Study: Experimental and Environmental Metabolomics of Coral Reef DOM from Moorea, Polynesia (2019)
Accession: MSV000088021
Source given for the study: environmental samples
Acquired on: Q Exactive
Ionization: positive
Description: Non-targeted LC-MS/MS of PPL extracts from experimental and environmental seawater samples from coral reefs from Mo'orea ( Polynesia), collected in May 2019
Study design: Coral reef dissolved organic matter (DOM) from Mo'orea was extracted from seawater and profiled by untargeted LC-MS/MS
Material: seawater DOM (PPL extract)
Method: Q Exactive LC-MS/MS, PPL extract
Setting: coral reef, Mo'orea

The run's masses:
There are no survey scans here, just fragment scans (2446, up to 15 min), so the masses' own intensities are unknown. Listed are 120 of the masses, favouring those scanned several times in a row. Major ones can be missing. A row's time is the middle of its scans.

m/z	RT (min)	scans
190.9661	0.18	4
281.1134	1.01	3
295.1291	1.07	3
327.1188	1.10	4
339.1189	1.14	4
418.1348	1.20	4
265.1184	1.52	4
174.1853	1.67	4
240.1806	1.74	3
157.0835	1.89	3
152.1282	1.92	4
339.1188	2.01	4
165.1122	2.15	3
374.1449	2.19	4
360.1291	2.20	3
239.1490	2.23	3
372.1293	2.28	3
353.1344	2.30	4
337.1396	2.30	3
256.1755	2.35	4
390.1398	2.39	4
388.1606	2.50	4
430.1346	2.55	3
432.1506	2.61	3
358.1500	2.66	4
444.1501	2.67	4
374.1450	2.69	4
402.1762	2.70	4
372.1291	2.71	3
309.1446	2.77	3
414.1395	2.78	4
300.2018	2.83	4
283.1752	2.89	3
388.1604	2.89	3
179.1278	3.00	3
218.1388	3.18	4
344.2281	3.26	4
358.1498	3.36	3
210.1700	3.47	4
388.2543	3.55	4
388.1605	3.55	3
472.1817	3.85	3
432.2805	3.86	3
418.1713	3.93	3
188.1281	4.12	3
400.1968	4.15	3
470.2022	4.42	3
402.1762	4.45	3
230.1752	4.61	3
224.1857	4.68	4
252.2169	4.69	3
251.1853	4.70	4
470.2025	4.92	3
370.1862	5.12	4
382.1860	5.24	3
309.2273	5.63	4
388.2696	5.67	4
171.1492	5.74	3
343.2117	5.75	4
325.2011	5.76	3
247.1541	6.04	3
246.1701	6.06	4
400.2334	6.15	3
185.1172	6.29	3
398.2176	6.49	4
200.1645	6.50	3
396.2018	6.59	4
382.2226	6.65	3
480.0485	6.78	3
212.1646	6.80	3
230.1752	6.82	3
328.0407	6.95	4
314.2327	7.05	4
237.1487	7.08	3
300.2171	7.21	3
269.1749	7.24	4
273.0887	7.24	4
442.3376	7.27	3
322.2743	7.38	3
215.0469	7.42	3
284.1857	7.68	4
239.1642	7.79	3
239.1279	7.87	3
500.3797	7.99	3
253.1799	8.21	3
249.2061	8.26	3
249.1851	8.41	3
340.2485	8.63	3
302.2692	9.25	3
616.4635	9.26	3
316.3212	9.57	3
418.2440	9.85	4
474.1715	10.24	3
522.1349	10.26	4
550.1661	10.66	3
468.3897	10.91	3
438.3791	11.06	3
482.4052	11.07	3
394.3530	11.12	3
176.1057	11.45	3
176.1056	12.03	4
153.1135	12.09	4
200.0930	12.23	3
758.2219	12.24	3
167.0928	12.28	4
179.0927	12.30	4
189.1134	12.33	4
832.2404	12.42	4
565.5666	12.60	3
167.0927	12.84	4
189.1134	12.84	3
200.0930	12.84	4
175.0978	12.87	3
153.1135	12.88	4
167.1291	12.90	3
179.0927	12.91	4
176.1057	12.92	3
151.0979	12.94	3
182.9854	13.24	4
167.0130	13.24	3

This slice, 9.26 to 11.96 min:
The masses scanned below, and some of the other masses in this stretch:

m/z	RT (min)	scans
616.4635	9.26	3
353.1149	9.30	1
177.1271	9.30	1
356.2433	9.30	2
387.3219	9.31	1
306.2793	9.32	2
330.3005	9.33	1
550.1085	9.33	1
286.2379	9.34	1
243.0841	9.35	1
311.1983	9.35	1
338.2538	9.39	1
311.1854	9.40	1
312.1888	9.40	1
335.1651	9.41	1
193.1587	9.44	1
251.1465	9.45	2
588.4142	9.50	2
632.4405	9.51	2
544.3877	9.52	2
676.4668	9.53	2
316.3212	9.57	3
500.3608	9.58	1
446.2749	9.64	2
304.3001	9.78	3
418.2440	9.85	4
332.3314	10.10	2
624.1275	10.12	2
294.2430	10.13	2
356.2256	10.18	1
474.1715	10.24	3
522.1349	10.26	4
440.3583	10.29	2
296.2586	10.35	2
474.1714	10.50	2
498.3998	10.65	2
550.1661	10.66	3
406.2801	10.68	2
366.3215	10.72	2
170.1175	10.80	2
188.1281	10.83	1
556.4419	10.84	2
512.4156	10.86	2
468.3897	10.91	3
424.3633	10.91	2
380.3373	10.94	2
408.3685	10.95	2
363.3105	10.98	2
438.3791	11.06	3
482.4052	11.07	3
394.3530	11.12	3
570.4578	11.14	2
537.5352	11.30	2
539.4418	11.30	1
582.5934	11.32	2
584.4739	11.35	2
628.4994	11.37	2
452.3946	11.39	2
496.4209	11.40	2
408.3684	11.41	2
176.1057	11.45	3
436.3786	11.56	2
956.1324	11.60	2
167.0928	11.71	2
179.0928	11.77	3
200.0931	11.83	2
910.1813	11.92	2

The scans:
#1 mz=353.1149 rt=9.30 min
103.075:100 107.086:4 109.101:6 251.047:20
Ion formula probably C17H22O6P+. Estimated probability 0.74. Likely class: Organic phosphoric acids and derivatives.
Assigned peaks: 103.075 C5H11O2+ | 107.086 C8H11+ | 109.101 C8H13+ | 251.047 C12H12O4P+
Structure candidates for C17H21O6P [M+H]+, most likely first: COCCOCCOP(=O)(Oc1ccccc1)Oc1ccccc1 (in silico), p=18% | none of these, p=82%

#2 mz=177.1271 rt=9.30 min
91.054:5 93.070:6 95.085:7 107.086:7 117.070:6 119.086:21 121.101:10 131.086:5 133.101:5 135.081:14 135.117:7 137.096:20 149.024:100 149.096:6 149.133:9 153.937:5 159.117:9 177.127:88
Ion formula C12H17O+; adduct and structure open.

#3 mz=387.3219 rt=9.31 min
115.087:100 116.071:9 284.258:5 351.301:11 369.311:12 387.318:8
Tentatively 3-hydroxyhexadecanoyl ornithine, CCCCCCCCCCCCCC(O)CC(=O)NC(CCCN)C(=O)O or a related isomer (C21H42N2O4, [M+H]+). Estimated probability 0.62. Likely class: Carboxylic acids and derivatives.
Assigned peaks: 115.087 C5H11N2O+ | 116.071 C5H10NO2+ | 284.258 C17H34NO2+ | 351.301 C21H39N2O2+ (2 H2O lost) | 369.311 C21H41N2O3+ (H2O lost) | 387.318 precursor

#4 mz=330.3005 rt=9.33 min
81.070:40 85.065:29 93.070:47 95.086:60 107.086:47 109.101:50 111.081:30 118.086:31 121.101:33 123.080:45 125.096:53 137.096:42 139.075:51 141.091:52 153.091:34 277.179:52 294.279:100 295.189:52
Ion formula probably C19H40NO3+. Estimated probability 0.52.
Assigned peaks: 81.070 C6H9+ | 85.065 C5H9O+ | 93.070 C7H9+ | 95.086 C7H11+ | 107.086 C8H11+ | 109.101 C8H13+ | 111.081 C7H11O+ | 118.086 C5H12NO2+ | 121.101 C9H13+ | 123.080 C8H11O+ | 125.096 C8H13O+ | 137.096 C9H13O+ | 139.075 C8H11O2+ | 141.091 C8H13O2+ | 153.091 C9H13O2+ | 294.279 C19H36NO+ (2 H2O lost)

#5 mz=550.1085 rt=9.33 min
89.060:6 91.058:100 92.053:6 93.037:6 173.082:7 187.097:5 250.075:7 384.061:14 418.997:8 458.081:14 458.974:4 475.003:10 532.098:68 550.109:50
Best formula C17H18F3N9O7S as [M+H]+; not identified further.
Assigned peaks: 89.060 C4H9O2+ | 91.058 C4H11S+ | 92.053 C3H10NS+ | 93.037 C3H9OS+ | 187.097 C9H15O4+ | 418.997 C10H5F2N8O7S+ | 532.098 C17H17F3N9O6S+ (H2O lost) | 550.109 precursor

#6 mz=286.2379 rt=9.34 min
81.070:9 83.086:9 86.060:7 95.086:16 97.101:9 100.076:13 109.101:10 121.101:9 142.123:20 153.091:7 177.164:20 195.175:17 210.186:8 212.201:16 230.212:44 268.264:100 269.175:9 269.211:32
Ion formula C16H32NO3+; adduct and structure open. Estimated probability 0.97.
Assigned peaks: 81.070 C6H9+ | 83.086 C6H11+ | 86.060 C4H8NO+ | 95.086 C7H11+ | 97.101 C7H13+ | 100.076 C5H10NO+ | 109.101 C8H13+ | 121.101 C9H13+ | 142.123 C8H16NO+ | 153.091 C9H13O2+ | 177.164 C13H21+ | 195.175 C13H23O+ (C3H9NO2 lost) | 210.186 C13H24NO+ (C3H8O2 lost) | 212.201 C13H26NO+ (C3H6O2 lost) | 230.212 C13H28NO2+ (C3H4O lost) | 269.211 C16H29O3+ (NH3 lost)

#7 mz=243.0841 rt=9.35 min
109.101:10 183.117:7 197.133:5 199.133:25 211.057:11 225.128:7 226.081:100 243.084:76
Likely formula C15H14OS ([M+H]+, ion C15H15OS+). A better scan would help confirm this. Estimated probability 0.84.
Assigned peaks: 183.117 C14H15+ (COS lost) | 211.057 C14H11S+ (CH4O lost) | 226.081 C15H14S+• | 243.084 precursor
Structure candidates for C15H14OS [M+H]+, most likely first: 9,9-dimethylthioxanthene 10-oxide, CC1(C)c2ccccc2S(=O)c2ccccc21, p=8% | 2,7-dimethyl-9H-thioxanthene 10-oxide, Cc1ccc2c(c1)Cc1cc(C)ccc1S2=O, p=6% | 2-ethyl-8-methyldibenzothiophene 5-oxide, CCc1ccc2c(c1)-c1cc(C)ccc1S2=O, p=3% | 1,2-dimethyl-9H-thioxanthene 10-oxide, Cc1ccc2c(c1C)Cc1ccccc1S2=O, p=3% | none of these, p=80%

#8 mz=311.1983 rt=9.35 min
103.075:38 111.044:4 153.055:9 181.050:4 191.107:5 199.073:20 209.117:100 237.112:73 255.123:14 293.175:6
Small ions: 153.055 C8H9O3+, 103.075 C5H11O2+. Formula: undetermined. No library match.

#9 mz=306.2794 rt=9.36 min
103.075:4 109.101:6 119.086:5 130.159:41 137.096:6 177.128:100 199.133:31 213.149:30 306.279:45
Likely formula C20H35NO ([M+H]+, ion C20H36NO+). Estimated probability 0.83.
Assigned peaks: 109.101 C8H13+ | 119.086 C9H11+ | 130.159 C8H20N+ | 137.096 C9H13O+ | 177.128 C12H17O+ | 306.279 precursor
Structure candidates for C20H35NO [M+H]+, most likely first: 2-tert-butyl-6-[(dibutylamino)methyl]-4-methylphenol, CCCCN(CCCC)Cc1cc(C)cc(C(C)(C)C)c1O, p=10% | none of these, p=90%

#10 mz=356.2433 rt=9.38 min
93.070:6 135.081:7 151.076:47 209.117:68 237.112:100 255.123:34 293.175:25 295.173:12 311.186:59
Likely formula C19H30O5 ([M+NH4]+, ion C19H34NO5+). Estimated probability 0.77.
Assigned peaks: 93.070 C7H9+ | 135.081 C9H11O+ | 151.076 C9H11O2+ | 209.117 C12H17O3+ | 255.123 C13H19O5+ | 293.175 C17H25O4+ | 311.186 C17H27O5+ (C2H7N lost)

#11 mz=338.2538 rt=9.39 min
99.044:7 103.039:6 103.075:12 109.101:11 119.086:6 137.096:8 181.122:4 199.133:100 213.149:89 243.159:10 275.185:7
Likely formula C16H32O6 ([M+NH4]+, ion C16H36NO6+). Some main peaks are unassigned, so the spectrum may be mixed.

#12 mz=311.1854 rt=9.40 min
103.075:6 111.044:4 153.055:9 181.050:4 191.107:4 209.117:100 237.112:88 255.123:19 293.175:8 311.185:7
Ion formula probably C17H27O5+. Estimated probability 0.83.
Assigned peaks: 103.075 C5H11O2+ | 111.044 C6H7O2+ | 153.055 C8H9O3+ | 181.050 C9H9O4+ | 191.107 C12H15O2+ | 209.117 C12H17O3+ | 237.112 C13H17O4+ (C4H10O lost) | 255.123 C13H19O5+ (C4H8 lost) | 293.175 C17H25O4+ (H2O lost) | 311.185 precursor

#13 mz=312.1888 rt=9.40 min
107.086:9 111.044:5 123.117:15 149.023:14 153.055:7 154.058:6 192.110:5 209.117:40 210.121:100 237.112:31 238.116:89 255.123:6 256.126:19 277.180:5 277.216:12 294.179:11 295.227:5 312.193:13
Ion formula probably C17H27O5+. The selected precursor is its M+1 isotope peak.

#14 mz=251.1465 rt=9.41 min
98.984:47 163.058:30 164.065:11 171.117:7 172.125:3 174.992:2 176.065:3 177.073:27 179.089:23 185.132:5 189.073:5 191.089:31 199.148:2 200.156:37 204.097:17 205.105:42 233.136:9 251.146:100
Ion formula probably C15H23OS+. Estimated probability 0.87.
Assigned peaks: 163.058 C10H11S+ (C5H12O lost) | 164.065 C10H12S+• | 171.117 C13H15+ | 177.073 C11H13S+ (C4H10O lost) | 179.089 C11H15S+ (C4H8O lost) | 185.132 C14H17+ | 189.073 C12H13S+ | 191.089 C12H15S+ (C3H8O lost) | 199.148 C15H19+ | 200.156 C15H20+• | 204.097 C13H16S+• | 205.105 C13H17S+ (C2H6O lost) | 233.136 C15H21S+ (H2O lost) | 251.146 precursor

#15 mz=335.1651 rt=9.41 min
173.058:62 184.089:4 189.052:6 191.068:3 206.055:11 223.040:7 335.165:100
Likely formula C17H28O3S ([M+Na]+, ion C17H28NaO3S+). A better scan would help confirm this. Estimated probability 0.78.
Assigned peaks: 173.058 C9H10NaO2+ | 189.052 C9H10NaO3+ | 191.068 C9H12NaO3+ | 223.040 C9H12NaO3S+ | 335.165 precursor

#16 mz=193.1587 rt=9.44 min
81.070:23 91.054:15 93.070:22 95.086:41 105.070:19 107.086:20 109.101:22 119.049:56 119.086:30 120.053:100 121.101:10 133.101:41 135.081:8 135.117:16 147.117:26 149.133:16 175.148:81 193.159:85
Ion formula C13H21O+; adduct and structure open. Possibly formed in the source. Estimated probability 1.00.
Assigned peaks: 81.070 C6H9+ | 91.054 C7H7+ | 93.070 C7H9+ | 95.086 C7H11+ (C6H10O lost) | 105.070 C8H9+ (C5H12O lost) | 107.086 C8H11+ (C5H10O lost) | 109.101 C8H13+ (C5H8O lost) | 119.086 C9H11+ (C4H10O lost) | 121.101 C9H13+ (C4H8O lost) | 133.101 C10H13+ (C3H8O lost) | 135.081 C9H11O+ (C4H10 lost) | 135.117 C10H15+ (C3H6O lost) | 147.117 C11H15+ (C2H6O lost) | 149.133 C11H17+ (C2H4O lost) | 175.148 C13H19+ (H2O lost) | 193.159 precursor

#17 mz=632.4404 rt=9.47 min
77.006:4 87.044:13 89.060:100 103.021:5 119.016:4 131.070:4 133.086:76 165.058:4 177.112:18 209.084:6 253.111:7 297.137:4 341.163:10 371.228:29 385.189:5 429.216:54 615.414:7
Small ions: 133.086 C6H13O3+, 89.060 C4H9O2+, 87.044 C4H7O2+. Often a marker: 133.086 (polyethylene glycol unit), 89.060 (polyethylene glycol unit); isomers are possible. Formula: undetermined. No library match.

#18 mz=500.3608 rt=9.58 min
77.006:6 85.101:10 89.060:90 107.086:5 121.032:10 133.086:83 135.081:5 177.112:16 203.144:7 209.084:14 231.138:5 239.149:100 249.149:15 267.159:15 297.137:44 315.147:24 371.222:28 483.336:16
Small ions: 135.081 C9H11O+, 133.086 C6H13O3+, 107.086 C8H11+, 89.060 C4H9O2+, 85.101 C6H13+. Often a marker: 133.086 (polyethylene glycol unit), 89.060 (polyethylene glycol unit); isomers are possible. Formula: undetermined. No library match.

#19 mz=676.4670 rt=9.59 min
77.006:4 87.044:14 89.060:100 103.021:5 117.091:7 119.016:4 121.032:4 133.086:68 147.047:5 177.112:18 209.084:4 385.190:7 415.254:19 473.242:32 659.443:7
Small ions: 133.086 C6H13O3+, 117.091 C6H13O2+, 89.060 C4H9O2+, 87.044 C4H7O2+. Often a marker: 133.086 (polyethylene glycol unit), 89.060 (polyethylene glycol unit); isomers are possible. Formula: undetermined. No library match.

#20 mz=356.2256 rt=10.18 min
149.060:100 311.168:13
Formula C19H33NO3S ([M+H]+), rings plus double bonds: 4. No structure assigned.
Assigned peaks: 149.060 C9H9O2+ | 311.168 C17H27O3S+ (C2H7N lost)

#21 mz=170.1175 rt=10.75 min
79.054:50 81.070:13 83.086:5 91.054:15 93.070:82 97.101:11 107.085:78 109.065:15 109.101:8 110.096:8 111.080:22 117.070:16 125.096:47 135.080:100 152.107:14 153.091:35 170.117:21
Level 3: related to the [M+H]+ ion of a known compound, NCC1(CC(=O)O)CC2CCCC21, with -CH2 (-14.0157 Da). So [M+H]+ of C9H15NO2. The scaffold is a hypothesis.
Assigned peaks: 79.054 C6H7+ (C3H9NO2 lost) | 81.070 C6H9+ (C3H7NO2 lost) | 91.054 C7H7+ | 93.070 C7H9+ (C2H7NO2 lost) | 107.085 C8H11+ (CH5NO2 lost) | 110.096 C7H12N+ (C2H4O2 lost) | 111.080 C7H11O+ (C2H5NO lost) | 117.070 C9H9+ (2 H2O + NH3 lost) | 125.096 C8H13O+ (CH3NO lost) | 135.080 C9H11O+ (H2O + NH3 lost) | 152.107 C9H14NO+ (H2O lost) | 153.091 C9H13O2+ (NH3 lost) | 170.117 precursor

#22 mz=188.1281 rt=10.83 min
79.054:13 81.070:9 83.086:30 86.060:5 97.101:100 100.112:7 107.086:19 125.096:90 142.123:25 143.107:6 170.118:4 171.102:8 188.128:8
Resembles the [M+H]+ spectrum of Azelaic acid (O=C(O)CCCCCCCC(=O)O, m/z 189.1121); the precursor differs by +HN -O. Likely C9H17NO3, observed as [M+H]+. Suggests O replaced by NH (such as acid to amide). The link is tentative.
Assigned peaks: 79.054 C6H7+ | 81.070 C6H9+ | 83.086 C6H11+ | 86.060 C4H8NO+ | 97.101 C7H13+ (C2H5NO3 lost) | 100.112 C6H14N+ (C3H4O3 lost) | 107.086 C8H11+ | 125.096 C8H13O+ (CH5NO2 lost) | 142.123 C8H16NO+ (CH2O2 lost) | 143.107 C8H15O2+ (CH3NO lost) | 170.118 C9H16NO2+ (H2O lost) | 171.102 C9H15O3+ (NH3 lost) | 188.128 precursor

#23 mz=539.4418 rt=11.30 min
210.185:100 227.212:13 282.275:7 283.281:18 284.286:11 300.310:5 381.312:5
Ion formula probably C31H59N2O5+. Estimated probability 0.57.
Assigned peaks: 210.185 C13H24NO+ | 227.212 C13H27N2O+ | 381.312 C22H41N2O3+

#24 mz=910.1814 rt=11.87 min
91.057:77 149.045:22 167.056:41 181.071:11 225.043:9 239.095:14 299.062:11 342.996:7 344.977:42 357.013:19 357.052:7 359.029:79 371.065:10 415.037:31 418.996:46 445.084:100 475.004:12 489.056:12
Small ions: 149.045 C5H9O5+. Formula: undetermined. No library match.

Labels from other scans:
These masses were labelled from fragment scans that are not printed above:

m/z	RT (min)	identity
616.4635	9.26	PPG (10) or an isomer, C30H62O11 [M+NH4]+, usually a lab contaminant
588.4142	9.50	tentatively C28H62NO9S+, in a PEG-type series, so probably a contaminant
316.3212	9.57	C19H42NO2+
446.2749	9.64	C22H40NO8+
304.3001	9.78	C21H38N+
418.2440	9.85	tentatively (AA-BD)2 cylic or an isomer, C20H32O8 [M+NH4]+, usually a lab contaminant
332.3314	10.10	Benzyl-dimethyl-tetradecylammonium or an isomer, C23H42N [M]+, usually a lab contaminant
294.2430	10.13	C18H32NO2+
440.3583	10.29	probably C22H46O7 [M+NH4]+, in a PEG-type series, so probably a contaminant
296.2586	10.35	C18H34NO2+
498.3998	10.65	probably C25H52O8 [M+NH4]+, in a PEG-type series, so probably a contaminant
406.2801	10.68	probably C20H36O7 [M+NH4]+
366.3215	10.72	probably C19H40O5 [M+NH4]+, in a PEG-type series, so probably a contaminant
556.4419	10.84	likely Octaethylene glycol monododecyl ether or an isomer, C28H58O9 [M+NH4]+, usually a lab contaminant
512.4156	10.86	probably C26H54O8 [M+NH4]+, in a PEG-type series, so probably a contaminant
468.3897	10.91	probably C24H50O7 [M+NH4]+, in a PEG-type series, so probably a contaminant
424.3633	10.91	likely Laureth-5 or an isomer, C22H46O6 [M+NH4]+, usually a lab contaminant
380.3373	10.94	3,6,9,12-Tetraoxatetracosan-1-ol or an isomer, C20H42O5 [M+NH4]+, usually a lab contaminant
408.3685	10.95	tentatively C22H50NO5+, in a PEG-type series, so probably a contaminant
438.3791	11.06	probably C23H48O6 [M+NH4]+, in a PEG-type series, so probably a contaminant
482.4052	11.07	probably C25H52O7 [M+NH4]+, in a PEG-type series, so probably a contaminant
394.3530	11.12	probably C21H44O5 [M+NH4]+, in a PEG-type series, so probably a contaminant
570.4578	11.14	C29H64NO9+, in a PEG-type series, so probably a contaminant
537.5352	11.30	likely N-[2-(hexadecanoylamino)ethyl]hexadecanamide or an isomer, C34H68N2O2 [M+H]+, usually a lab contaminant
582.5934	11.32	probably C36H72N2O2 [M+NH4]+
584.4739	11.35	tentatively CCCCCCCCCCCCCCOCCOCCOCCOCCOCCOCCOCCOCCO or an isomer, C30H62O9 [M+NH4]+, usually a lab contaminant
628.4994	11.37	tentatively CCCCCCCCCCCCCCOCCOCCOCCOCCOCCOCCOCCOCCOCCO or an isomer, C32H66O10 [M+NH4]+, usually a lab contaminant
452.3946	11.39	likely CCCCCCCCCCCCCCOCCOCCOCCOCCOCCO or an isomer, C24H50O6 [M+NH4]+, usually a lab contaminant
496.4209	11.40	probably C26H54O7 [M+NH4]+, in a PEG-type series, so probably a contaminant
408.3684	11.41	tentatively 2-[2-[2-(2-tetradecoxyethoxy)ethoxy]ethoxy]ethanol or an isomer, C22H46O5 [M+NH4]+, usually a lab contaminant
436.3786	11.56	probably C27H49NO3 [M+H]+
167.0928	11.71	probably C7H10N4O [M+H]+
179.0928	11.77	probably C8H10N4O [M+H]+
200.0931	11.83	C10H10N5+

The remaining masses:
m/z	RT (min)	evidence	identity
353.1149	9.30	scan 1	tentatively C17H22O6P+
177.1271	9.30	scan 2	probably C12H17O+
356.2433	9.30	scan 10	probably C19H30O5 [M+NH4]+
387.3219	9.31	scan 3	tentatively 3-hydroxyhexadecanoyl ornithine or an isomer, C21H42N2O4 [M+H]+
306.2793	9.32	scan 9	probably C20H35NO [M+H]+
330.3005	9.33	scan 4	tentatively C19H40NO3+
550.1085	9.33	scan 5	probably C17H18F3N9O7S [M+H]+
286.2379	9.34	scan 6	C16H32NO3+
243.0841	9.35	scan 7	probably C15H14OS [M+H]+
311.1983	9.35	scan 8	unknown
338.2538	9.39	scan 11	probably C16H32O6 [M+NH4]+ (the spectrum may be mixed)
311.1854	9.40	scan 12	tentatively C17H27O5+
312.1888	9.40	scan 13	perhaps an isotope peak of C17H27O5+
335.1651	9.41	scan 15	probably C17H28O3S [M+Na]+
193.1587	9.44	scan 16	C13H21O+
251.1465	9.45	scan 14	tentatively C15H23OS+
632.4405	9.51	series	likely an ethoxylated polymer, one of a series with steps of C2H4O
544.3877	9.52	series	likely an ethoxylated polymer, one of a series with steps of C2H4O
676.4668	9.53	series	likely an ethoxylated polymer, one of a series with steps of C2H4O
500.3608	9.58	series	likely an ethoxylated polymer, one of a series with steps of C2H4O
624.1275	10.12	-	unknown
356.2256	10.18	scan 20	probably C19H33NO3S [M+H]+
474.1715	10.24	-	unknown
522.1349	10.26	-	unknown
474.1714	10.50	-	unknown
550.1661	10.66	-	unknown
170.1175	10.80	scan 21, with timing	probably [M+H-H2O]+ of the molecule that gives 188.1281 (C9H17NO3)
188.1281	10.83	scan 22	probably C9H17NO3 [M+H]+
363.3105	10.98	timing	probably [M+H]+ of the molecule that gives 380.3373 (3,6,9,12-Tetraoxatetracosan-1-ol or an isomer), usually a lab contaminant
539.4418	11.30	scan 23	tentatively C31H59N2O5+
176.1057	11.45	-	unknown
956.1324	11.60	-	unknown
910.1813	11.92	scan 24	unknown

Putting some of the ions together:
- At 10.83 min, 2 masses probably come from one molecule, C9H17NO3: 188.1281 [M+H]+ and 170.1175 [M+H-H2O]+.
- At 10.94 min, 2 masses probably come from one molecule, 3,6,9,12-Tetraoxatetracosan-1-ol or an isomer (C20H42O5), usually a lab contaminant: 380.3373 [M+NH4]+ and 363.3105 [M+H]+.